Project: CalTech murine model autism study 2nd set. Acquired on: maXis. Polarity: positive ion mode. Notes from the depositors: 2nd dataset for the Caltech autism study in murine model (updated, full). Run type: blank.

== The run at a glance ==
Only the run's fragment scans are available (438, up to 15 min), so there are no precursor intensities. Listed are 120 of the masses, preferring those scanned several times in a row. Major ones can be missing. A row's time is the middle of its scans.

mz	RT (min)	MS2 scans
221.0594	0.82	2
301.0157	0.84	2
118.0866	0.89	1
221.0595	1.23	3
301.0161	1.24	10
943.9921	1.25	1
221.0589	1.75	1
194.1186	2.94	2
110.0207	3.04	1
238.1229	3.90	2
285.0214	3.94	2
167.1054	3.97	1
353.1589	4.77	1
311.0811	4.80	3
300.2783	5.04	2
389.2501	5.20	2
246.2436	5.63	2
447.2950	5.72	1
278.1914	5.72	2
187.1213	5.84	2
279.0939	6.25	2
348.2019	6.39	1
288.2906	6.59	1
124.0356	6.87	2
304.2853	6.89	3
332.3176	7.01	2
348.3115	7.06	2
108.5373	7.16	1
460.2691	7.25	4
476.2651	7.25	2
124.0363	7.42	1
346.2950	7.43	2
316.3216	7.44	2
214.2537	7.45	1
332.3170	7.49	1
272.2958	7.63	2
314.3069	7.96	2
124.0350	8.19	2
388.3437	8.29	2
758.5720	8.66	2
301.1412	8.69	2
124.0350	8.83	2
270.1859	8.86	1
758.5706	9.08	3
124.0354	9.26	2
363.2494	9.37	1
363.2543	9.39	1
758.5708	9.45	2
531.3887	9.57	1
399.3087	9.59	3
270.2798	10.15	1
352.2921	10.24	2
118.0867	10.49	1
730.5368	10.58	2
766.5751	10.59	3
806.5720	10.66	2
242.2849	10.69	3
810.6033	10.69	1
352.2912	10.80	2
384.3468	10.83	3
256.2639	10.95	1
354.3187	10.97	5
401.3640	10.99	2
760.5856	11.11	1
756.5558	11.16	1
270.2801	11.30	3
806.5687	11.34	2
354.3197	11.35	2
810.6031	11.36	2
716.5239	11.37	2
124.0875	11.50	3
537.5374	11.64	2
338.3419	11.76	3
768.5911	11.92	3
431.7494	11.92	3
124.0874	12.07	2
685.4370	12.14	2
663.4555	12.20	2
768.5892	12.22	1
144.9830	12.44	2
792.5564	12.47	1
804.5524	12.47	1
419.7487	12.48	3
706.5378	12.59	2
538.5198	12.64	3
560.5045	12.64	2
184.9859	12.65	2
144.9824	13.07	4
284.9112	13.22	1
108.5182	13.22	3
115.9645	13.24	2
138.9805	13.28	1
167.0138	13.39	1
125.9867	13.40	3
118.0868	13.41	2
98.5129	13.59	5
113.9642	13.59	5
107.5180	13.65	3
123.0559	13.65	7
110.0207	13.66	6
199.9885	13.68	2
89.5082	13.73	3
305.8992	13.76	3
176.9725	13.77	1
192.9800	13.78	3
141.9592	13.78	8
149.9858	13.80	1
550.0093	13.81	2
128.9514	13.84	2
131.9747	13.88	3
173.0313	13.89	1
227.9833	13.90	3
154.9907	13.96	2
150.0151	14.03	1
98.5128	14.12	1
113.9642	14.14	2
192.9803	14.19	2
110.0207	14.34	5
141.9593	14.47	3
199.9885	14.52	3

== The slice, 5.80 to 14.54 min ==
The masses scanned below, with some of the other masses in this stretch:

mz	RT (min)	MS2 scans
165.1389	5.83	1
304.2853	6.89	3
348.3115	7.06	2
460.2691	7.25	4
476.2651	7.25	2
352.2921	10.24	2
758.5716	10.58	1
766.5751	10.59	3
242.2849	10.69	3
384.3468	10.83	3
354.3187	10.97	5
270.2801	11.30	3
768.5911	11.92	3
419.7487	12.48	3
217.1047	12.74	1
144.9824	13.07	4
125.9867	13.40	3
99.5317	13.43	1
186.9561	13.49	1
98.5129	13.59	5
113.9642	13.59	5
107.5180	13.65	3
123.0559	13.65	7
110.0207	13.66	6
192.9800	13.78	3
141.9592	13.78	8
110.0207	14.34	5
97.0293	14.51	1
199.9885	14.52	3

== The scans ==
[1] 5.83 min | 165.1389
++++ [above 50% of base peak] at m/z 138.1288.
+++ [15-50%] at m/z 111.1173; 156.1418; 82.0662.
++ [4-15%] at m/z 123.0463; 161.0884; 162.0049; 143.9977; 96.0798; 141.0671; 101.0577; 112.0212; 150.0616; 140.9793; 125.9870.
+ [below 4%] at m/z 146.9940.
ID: Ion C10H17N2+, likely [M+H]+ of C10H16N2; structure open. A better scan would help confirm this. Estimated probability 0.70.
Fragment ions:
  82.0662 = C5H8N+
  96.0798 = C6H10N+
  111.1173 = C8H15+
  138.1288 = C9H16N+

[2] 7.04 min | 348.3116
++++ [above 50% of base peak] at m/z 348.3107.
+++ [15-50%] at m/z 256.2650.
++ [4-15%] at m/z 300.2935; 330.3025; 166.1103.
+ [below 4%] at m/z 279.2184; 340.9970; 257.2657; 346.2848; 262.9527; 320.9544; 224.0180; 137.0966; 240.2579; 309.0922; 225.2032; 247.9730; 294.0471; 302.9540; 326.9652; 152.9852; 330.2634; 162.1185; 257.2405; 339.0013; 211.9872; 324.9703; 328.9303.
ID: Best ion formula, uncertain: C19H42NO4+.

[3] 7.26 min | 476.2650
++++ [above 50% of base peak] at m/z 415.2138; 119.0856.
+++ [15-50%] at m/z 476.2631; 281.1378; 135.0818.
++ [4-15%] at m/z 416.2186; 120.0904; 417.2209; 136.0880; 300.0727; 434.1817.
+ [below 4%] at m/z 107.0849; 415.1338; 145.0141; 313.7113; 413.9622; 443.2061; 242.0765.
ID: Unassigned.

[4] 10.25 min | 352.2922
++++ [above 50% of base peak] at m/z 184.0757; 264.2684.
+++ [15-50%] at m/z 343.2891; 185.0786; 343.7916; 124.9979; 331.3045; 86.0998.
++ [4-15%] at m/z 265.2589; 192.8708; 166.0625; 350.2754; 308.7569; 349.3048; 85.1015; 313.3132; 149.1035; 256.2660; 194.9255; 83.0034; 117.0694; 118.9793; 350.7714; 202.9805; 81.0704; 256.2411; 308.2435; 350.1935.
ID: Unassigned.

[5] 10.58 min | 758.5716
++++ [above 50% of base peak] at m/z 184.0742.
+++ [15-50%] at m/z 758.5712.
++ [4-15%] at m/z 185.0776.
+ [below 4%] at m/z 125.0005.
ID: Tentatively the lipid PC 34:2 (C42H80NO8P, [M+H]+). Estimated probability 0.54.
Fragment ions:
  184.0742 = C5H15NO4P+
  758.5712 = C42H81NO8P+ precursor

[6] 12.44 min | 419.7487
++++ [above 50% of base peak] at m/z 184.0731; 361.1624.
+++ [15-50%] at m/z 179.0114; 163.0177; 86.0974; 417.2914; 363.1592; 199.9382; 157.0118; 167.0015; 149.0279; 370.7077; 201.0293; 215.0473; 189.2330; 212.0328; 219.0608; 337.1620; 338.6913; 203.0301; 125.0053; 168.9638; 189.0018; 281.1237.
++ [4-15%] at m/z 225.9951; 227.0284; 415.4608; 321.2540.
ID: Not annotated.

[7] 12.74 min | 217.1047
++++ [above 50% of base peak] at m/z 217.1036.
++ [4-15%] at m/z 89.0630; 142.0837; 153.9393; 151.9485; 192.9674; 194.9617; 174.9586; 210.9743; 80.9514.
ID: Likely inorganic or metal-containing ion. A better scan would help confirm this. Estimated probability 0.73.

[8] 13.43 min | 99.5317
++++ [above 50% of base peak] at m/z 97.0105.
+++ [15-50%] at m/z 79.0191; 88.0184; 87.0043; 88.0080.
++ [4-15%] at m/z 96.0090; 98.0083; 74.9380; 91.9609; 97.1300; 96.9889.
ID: Not annotated.

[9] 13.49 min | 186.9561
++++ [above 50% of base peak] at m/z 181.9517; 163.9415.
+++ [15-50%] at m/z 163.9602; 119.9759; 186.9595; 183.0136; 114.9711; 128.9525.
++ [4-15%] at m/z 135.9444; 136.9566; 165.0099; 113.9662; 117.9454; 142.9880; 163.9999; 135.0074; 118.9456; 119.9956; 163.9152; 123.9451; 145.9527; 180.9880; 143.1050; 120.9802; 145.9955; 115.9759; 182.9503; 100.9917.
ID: Likely inorganic or metal-containing ion. A better scan would help confirm this. Estimated probability 0.77.

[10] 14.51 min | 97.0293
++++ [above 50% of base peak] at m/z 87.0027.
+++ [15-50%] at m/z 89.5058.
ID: Best ion formula, uncertain: C5H5O2+. A better scan would help confirm this.

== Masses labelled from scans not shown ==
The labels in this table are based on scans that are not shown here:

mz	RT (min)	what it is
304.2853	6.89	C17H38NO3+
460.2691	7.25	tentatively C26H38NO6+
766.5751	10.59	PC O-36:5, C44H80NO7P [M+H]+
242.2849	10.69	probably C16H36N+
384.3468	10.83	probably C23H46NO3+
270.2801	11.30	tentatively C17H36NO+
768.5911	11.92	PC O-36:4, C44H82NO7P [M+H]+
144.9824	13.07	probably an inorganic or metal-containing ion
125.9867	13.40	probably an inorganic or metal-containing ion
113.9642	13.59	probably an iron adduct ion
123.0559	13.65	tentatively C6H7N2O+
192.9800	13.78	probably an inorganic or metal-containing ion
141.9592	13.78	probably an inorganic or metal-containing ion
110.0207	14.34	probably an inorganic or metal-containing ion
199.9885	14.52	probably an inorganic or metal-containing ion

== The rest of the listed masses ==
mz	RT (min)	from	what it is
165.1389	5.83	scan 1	probably C10H16N2 [M+H]+
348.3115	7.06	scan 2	tentatively C19H42NO4+
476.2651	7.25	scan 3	unknown
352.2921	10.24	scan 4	unknown
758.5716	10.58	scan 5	tentatively PC 34:2, C42H80NO8P [M+H]+
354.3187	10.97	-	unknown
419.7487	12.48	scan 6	unknown
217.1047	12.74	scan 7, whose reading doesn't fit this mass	unknown
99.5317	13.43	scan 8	unknown
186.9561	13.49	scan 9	probably an inorganic or metal-containing ion
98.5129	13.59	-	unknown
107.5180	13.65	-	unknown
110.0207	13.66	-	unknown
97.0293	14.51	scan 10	tentatively C5H5O2+